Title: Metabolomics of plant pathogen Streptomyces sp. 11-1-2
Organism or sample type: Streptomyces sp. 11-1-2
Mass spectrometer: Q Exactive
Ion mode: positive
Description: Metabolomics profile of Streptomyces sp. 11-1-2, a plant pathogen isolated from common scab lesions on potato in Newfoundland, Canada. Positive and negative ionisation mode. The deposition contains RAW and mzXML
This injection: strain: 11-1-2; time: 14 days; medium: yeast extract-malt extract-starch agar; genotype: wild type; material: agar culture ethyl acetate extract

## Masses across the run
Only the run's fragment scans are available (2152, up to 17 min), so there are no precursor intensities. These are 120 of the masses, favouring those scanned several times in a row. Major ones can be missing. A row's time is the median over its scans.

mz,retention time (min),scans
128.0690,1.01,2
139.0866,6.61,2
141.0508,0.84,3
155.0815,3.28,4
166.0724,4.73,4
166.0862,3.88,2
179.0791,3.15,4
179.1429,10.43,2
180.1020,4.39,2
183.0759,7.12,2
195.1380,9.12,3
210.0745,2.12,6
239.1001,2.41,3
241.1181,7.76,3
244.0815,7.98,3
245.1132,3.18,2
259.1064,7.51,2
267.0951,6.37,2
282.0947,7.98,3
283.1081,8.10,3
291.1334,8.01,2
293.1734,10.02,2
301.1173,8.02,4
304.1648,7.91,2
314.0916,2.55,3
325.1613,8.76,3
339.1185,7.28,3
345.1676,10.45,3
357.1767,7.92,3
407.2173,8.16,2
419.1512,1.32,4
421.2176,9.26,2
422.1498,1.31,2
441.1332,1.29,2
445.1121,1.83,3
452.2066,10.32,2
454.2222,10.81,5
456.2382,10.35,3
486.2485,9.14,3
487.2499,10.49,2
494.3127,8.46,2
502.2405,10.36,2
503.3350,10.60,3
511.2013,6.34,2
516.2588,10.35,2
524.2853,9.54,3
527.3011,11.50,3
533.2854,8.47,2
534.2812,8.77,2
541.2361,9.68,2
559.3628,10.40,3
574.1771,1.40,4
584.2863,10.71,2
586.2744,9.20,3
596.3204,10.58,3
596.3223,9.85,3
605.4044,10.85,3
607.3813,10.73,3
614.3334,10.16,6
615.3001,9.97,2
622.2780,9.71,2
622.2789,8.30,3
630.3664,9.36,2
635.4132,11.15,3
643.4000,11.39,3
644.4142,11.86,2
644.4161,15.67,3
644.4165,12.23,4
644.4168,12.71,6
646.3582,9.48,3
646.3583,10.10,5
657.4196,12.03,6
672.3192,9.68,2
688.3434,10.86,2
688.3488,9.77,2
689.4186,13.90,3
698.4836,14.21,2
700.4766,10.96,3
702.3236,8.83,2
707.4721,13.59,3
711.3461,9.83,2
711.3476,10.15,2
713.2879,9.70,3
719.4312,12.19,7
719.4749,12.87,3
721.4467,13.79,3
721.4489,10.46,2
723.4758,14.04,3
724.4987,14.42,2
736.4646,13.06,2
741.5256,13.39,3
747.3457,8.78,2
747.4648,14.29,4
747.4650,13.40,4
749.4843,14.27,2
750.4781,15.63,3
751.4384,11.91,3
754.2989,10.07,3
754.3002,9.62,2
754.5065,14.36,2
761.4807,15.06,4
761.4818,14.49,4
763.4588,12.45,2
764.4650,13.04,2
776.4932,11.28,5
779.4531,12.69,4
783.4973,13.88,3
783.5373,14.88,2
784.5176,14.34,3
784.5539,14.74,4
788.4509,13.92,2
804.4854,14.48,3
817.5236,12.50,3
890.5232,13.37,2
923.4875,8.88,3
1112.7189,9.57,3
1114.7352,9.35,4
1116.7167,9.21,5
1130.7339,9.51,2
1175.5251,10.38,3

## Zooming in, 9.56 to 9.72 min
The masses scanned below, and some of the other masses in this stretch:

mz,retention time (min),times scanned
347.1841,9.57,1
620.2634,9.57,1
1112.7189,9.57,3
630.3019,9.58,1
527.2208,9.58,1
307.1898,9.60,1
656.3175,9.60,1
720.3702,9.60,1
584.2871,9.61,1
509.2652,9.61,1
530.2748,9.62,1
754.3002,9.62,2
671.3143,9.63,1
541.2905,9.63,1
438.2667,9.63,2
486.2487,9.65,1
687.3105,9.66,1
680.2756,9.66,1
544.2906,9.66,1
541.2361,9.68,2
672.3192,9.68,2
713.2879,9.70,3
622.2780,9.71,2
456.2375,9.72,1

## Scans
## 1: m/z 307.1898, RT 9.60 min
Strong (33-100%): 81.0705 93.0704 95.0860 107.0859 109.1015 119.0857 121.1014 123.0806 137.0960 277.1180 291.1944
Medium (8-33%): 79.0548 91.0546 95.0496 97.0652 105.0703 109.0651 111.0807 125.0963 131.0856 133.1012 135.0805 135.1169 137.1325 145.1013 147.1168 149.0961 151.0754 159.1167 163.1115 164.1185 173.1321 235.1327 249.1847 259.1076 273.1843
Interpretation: Best ion formula, uncertain: C18H27O4+.
Annotated peaks: 79.0548: C6H7+; 81.0705: C6H9+; 91.0546: C7H7+; 93.0704: C7H9+; 95.0496: C6H7O+; 95.0860: C7H11+; 97.0652: C6H9O+; 105.0703: C8H9+; 107.0859: C8H11+; 109.0651: C7H9O+ loss of C11H18O3; 109.1015: C8H13+ loss of C10H14O4; 111.0807: C7H11O+ loss of C11H16O3; 119.0857: C9H11+ loss of C9H16O4; 121.1014: C9H13+ loss of C9H14O4; 123.0806: C8H11O+ loss of C10H16O3; 125.0963: C8H13O+ loss of C10H14O3; 131.0856: C10H11+ loss of C8H16O4; 133.1012: C10H13+ loss of C8H14O4; 135.0805: C9H11O+ loss of C9H16O3; 135.1169: C10H15+ loss of C8H12O4; 137.0960: C9H13O+ loss of C9H14O3; 137.1325: C10H17+ loss of C8H10O4; 145.1013: C11H13+ loss of C7H14O4; 147.1168: C11H15+ loss of C7H12O4; 149.0961: C10H13O+ loss of C8H14O3; 151.0754: C9H11O2+ loss of C9H16O2; 159.1167: C12H15+ loss of C6H12O4; 163.1115: C11H15O+ loss of C7H12O3; 173.1321: C13H17+ loss of C5H10O4; 235.1327: C14H19O3+ loss of C4H8O; 249.1847: C16H25O2+ loss of C2H2O2

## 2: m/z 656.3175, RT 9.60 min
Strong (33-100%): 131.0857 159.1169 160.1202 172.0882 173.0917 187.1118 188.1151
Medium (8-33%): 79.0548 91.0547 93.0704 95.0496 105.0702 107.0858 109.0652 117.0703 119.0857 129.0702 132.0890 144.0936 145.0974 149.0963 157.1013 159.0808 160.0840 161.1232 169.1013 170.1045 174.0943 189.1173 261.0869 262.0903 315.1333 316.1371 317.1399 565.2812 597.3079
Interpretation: By mass alone: 169.1013 C13H13+, 159.1169 C12H15+, 157.1013 C12H13+, 149.0963 C10H13O+, 145.0974 C6H13N2O2+, 131.0857 C10H11+, 129.0702 C10H9+, 119.0857 C9H11+, 117.0703 C9H9+, 109.0652 C7H9O+, 107.0858 C8H11+, 105.0702 C8H9+, 95.0496 C6H7O+, 93.0704 C7H9+, 91.0547 C7H7+, 79.0548 C6H7+.

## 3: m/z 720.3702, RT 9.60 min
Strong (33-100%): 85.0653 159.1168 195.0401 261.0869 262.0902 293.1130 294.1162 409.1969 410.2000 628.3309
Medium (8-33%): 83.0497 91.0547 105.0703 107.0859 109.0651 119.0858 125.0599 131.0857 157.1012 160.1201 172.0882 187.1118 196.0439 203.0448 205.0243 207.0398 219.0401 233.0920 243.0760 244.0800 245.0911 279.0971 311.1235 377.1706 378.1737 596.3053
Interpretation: By mass alone: 159.1168 C12H15+, 157.1012 C12H13+, 131.0857 C10H11+, 125.0599 C7H9O2+, 119.0858 C9H11+, 109.0651 C7H9O+, 107.0859 C8H11+, 105.0703 C8H9+, 91.0547 C7H7+, 85.0653 C5H9O+, 83.0497 C5H7O+.

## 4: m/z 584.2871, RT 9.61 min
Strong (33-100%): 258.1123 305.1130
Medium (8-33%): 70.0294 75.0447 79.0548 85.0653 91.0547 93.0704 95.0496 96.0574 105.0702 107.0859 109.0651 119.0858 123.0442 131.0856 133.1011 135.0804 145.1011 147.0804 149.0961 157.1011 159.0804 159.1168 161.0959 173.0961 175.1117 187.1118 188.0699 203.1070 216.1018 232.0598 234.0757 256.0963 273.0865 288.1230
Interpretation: By mass alone: 173.0961 C12H13O+, 161.0959 C11H13O+, 159.1168 C12H15+, 159.0804 C11H11O+, 157.1011 C12H13+, 149.0961 C10H13O+, 147.0804 C10H11O+, 145.1011 C11H13+, 135.0804 C9H11O+, 133.1011 C10H13+, 131.0856 C10H11+, 123.0442 C7H7O2+, 119.0858 C9H11+, 109.0651 C7H9O+, 107.0859 C8H11+, 105.0702 C8H9+, 95.0496 C6H7O+, 93.0704 C7H9+, 91.0547 C7H7+, 85.0653 C5H9O+, 79.0548 C6H7+.

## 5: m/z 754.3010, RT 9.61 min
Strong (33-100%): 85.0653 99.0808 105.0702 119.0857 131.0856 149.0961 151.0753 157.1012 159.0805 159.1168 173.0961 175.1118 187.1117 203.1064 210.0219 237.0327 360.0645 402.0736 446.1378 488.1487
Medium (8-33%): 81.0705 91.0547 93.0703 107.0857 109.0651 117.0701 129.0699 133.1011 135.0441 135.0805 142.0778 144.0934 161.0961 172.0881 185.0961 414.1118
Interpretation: By mass alone: 173.0961 C12H13O+, 161.0961 C11H13O+, 159.1168 C12H15+, 157.1012 C12H13+, 149.0961 C10H13O+, 135.0805 C9H11O+, 133.1011 C10H13+, 131.0856 C10H11+, 129.0699 C10H9+, 119.0857 C9H11+, 117.0701 C9H9+, 109.0651 C7H9O+, 107.0857 C8H11+, 105.0702 C8H9+, 99.0808 C6H11O+, 93.0703 C7H9+, 91.0547 C7H7+, 85.0653 C5H9O+, 81.0705 C6H9+.

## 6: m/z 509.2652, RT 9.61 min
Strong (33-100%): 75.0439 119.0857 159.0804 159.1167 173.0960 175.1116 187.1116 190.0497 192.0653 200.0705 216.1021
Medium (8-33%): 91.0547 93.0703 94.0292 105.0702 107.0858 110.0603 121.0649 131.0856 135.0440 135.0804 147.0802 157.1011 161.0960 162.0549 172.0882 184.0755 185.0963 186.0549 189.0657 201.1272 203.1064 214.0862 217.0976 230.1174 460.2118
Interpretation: Formula candidates: C29H37N2O6+, score 0.24. By mass alone: 173.0960 C12H13O+, 161.0960 C11H13O+, 159.1167 C12H15+, 159.0804 C11H11O+, 157.1011 C12H13+, 135.0804 C9H11O+, 131.0856 C10H11+, 121.0649 C8H9O+, 119.0857 C9H11+, 110.0603 C6H8NO+, 107.0858 C8H11+, 105.0702 C8H9+, 94.0292 C5H4NO+, 93.0703 C7H9+, 91.0547 C7H7+, 75.0439 C3H7O2+.

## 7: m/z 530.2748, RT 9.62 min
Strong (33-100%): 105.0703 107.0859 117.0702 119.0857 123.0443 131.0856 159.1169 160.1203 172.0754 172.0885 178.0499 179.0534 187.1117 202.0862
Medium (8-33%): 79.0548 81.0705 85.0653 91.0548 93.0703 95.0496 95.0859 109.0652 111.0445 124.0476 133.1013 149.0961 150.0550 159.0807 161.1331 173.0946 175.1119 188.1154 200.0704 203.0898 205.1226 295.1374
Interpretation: By mass alone: 161.1331 C12H17+, 159.1169 C12H15+, 150.0550 C8H8NO2+, 149.0961 C10H13O+, 133.1013 C10H13+, 131.0856 C10H11+, 123.0443 C7H7O2+, 119.0857 C9H11+, 117.0702 C9H9+, 111.0445 C6H7O2+, 109.0652 C7H9O+, 107.0859 C8H11+, 105.0703 C8H9+, 95.0859 C7H11+, 95.0496 C6H7O+, 93.0703 C7H9+, 91.0548 C7H7+, 85.0653 C5H9O+, 79.0548 C6H7+.

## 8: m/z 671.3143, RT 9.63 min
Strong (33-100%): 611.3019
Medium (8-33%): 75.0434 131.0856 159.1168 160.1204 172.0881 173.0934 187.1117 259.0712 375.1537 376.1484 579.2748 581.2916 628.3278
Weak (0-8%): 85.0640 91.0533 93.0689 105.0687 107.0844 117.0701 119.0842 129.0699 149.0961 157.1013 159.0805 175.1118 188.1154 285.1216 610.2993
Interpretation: By mass alone: 159.1168 C12H15+, 149.0961 C10H13O+, 131.0856 C10H11+.

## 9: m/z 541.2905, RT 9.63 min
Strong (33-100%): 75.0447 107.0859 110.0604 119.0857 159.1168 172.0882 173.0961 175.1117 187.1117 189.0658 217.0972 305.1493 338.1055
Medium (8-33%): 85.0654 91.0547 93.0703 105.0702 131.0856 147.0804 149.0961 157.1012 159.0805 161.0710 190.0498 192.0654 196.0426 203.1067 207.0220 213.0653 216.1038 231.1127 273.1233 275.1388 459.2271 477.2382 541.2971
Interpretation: Ion formula C30H41N2O7+; adduct and structure open.
Annotated peaks: 75.0447: C3H7O2+; 85.0654: C5H9O+; 91.0547: C7H7+; 93.0703: C7H9+; 105.0702: C8H9+; 107.0859: C8H11+; 110.0604: C6H8NO+; 119.0857: C9H11+; 131.0856: C10H11+; 147.0804: C10H11O+; 149.0961: C10H13O+; 157.1012: C12H13+; 159.0805: C11H11O+; 159.1168: C12H15+; 161.0710: C9H9N2O+; 172.0882: C12H12O+•; 173.0961: C12H13O+; 175.1117: C12H15O+; 187.1117: C13H15O+; 189.0658: C10H9N2O2+; 190.0498: C10H8NO3+; 192.0654: C10H10NO3+; 203.1067: C13H15O2+; 213.0653: C12H9N2O2+; 217.0972: C12H13N2O2+; 231.1127: C13H15N2O2+; 273.1233: C15H17N2O3+; 275.1388: C15H19N2O3+; 305.1493: C16H21N2O4+; 459.2271: C25H33NO7+•; 477.2382: C28H33N2O5+; 541.2971: C30H41N2O7+ precursor

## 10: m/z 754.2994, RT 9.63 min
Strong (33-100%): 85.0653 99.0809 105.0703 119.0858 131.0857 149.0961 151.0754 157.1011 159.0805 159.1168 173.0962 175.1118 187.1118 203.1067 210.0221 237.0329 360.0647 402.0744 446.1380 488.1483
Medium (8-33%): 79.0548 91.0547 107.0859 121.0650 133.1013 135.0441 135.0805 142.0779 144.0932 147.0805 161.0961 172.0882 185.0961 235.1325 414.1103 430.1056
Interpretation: By mass alone: 161.0961 C11H13O+, 159.1168 C12H15+, 157.1011 C12H13+, 149.0961 C10H13O+, 135.0805 C9H11O+, 133.1013 C10H13+, 131.0857 C10H11+, 121.0650 C8H9O+, 119.0858 C9H11+, 107.0859 C8H11+, 105.0703 C8H9+, 99.0809 C6H11O+, 91.0547 C7H7+, 85.0653 C5H9O+, 79.0548 C6H7+.

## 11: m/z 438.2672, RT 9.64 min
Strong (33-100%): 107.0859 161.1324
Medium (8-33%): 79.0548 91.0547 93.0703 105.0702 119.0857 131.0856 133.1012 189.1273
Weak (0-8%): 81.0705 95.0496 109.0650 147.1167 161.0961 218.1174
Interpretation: C24H40NO4S+ fits the precursor's mass; [M+H]+ of C24H39NO4S. Structure not assigned.
Annotated peaks: 79.0548: C6H7+; 81.0705: C6H9+; 91.0547: C7H7+; 93.0703: C7H9+; 95.0496: C6H7O+; 105.0702: C8H9+; 107.0859: C8H11+; 109.0650: C7H9O+; 119.0857: C9H11+; 131.0856: C10H11+; 133.1012: C10H13+; 147.1167: C11H15+; 161.0961: C11H13O+; 161.1324: C12H17+; 189.1273: C13H17O+; 218.1174: C13H16NO2+

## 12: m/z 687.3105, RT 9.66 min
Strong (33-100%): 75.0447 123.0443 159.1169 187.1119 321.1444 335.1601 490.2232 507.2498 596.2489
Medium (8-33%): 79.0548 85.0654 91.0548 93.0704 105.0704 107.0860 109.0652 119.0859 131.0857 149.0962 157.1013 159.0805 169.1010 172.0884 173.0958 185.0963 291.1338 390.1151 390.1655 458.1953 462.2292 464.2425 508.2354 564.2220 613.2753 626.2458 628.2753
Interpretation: Neutral losses: C3H9NO2 to 596.2489. By mass alone: 169.1010 C13H13+, 159.1169 C12H15+, 157.1013 C12H13+, 149.0962 C10H13O+, 131.0857 C10H11+, 123.0443 C7H7O2+, 119.0859 C9H11+, 109.0652 C7H9O+, 107.0860 C8H11+, 105.0704 C8H9+, 93.0704 C7H9+, 91.0548 C7H7+, 85.0654 C5H9O+, 79.0548 C6H7+.

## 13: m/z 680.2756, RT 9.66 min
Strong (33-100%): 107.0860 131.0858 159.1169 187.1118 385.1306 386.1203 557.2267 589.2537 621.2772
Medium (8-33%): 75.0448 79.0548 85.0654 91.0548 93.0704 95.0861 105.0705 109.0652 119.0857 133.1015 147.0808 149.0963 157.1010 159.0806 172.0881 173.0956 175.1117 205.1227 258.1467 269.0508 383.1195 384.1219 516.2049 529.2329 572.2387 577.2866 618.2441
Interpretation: By mass alone: 159.1169 C12H15+, 157.1010 C12H13+, 149.0963 C10H13O+, 133.1015 C10H13+, 131.0858 C10H11+, 119.0857 C9H11+, 109.0652 C7H9O+, 107.0860 C8H11+, 95.0861 C7H11+, 93.0704 C7H9+, 91.0548 C7H7+, 85.0654 C5H9O+, 79.0548 C6H7+.

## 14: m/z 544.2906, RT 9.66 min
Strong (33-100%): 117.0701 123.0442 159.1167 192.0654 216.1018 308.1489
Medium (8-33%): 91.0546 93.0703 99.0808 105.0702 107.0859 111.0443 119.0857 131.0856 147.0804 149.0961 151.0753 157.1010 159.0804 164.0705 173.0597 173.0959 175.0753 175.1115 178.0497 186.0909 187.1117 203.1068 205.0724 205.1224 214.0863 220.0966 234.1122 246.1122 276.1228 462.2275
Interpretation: Ion formula C30H42NO8+; adduct and structure open.
Annotated peaks: 91.0546: C7H7+; 93.0703: C7H9+; 99.0808: C6H11O+; 105.0702: C8H9+; 107.0859: C8H11+; 111.0443: C6H7O2+; 117.0701: C9H9+; 119.0857: C9H11+; 123.0442: C7H7O2+; 131.0856: C10H11+; 147.0804: C10H11O+; 149.0961: C10H13O+; 151.0753: C9H11O2+; 157.1010: C12H13+; 159.0804: C11H11O+; 159.1167: C12H15+; 164.0705: C9H10NO2+; 173.0597: C11H9O2+; 173.0959: C12H13O+; 175.0753: C11H11O2+; 175.1115: C12H15O+; 178.0497: C9H8NO3+; 186.0909: C12H12NO+; 187.1117: C13H15O+; 192.0654: C10H10NO3+; 203.1068: C13H15O2+; 205.1224: C13H17O2+; 214.0863: C13H12NO2+; 216.1018: C13H14NO2+; 220.0966: C12H14NO3+; 234.1122: C13H16NO3+; 246.1122: C14H16NO3+; 276.1228: C15H18NO4+; 308.1489: C16H22NO5+; 462.2275: C28H32NO5+

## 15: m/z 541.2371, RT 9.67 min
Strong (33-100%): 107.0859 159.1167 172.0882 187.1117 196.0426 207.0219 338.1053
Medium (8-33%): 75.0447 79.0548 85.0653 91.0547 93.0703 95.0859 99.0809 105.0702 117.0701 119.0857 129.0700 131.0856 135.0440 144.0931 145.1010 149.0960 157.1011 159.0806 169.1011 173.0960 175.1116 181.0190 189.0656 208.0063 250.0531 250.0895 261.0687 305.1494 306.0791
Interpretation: Formula candidates: C29H37N2O6S+, score 0.24. By mass alone: 173.0960 C12H13O+, 169.1011 C13H13+, 159.1167 C12H15+, 157.1011 C12H13+, 149.0960 C10H13O+, 145.1010 C11H13+, 131.0856 C10H11+, 129.0700 C10H9+, 119.0857 C9H11+, 117.0701 C9H9+, 107.0859 C8H11+, 105.0702 C8H9+, 99.0809 C6H11O+, 95.0859 C7H11+, 93.0703 C7H9+, 91.0547 C7H7+, 85.0653 C5H9O+, 79.0548 C6H7+, 75.0447 C3H7O2+.

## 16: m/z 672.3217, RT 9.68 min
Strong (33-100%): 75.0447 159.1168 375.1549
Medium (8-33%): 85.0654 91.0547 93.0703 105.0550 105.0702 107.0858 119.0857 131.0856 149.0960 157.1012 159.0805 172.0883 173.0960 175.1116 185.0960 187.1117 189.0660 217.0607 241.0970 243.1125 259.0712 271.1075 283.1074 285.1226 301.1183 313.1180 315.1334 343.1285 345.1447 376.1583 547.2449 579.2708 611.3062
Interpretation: By mass alone: 173.0960 C12H13O+, 159.1168 C12H15+, 157.1012 C12H13+, 149.0960 C10H13O+, 131.0856 C10H11+, 119.0857 C9H11+, 107.0858 C8H11+, 105.0702 C8H9+, 105.0550 C4H9O3+, 93.0703 C7H9+, 91.0547 C7H7+, 85.0654 C5H9O+.

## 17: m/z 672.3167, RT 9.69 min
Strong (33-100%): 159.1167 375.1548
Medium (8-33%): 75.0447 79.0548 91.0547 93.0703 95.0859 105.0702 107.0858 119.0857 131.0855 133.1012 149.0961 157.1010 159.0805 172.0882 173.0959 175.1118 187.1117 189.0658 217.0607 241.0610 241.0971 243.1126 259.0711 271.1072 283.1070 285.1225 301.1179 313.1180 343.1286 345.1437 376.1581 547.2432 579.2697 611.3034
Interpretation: By mass alone: 159.1167 C12H15+, 157.1010 C12H13+, 149.0961 C10H13O+, 133.1012 C10H13+, 131.0855 C10H11+, 119.0857 C9H11+, 107.0858 C8H11+, 105.0702 C8H9+, 95.0859 C7H11+, 93.0703 C7H9+, 91.0547 C7H7+, 79.0548 C6H7+.

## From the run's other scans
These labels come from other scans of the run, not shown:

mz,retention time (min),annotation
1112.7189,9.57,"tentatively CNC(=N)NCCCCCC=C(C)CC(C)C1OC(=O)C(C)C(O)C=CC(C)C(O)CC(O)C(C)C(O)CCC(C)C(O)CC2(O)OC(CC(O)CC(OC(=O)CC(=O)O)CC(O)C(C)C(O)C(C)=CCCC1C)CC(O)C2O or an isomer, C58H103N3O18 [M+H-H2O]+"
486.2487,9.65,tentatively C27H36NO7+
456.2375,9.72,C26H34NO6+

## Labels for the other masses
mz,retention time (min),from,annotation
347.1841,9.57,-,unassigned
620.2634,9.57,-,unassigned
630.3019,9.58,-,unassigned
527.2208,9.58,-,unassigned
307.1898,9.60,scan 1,tentatively C18H27O4+
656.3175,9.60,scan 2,unassigned
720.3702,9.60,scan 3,unassigned
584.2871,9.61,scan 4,unassigned
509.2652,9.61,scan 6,unassigned
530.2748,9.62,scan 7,unassigned
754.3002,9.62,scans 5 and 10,unassigned
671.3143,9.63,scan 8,unassigned
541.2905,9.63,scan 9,C30H41N2O7+
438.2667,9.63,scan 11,probably C24H39NO4S [M+H]+
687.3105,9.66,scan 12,unassigned
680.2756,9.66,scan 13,unassigned
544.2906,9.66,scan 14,C30H42NO8+
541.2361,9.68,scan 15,unassigned
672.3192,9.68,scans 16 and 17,unassigned
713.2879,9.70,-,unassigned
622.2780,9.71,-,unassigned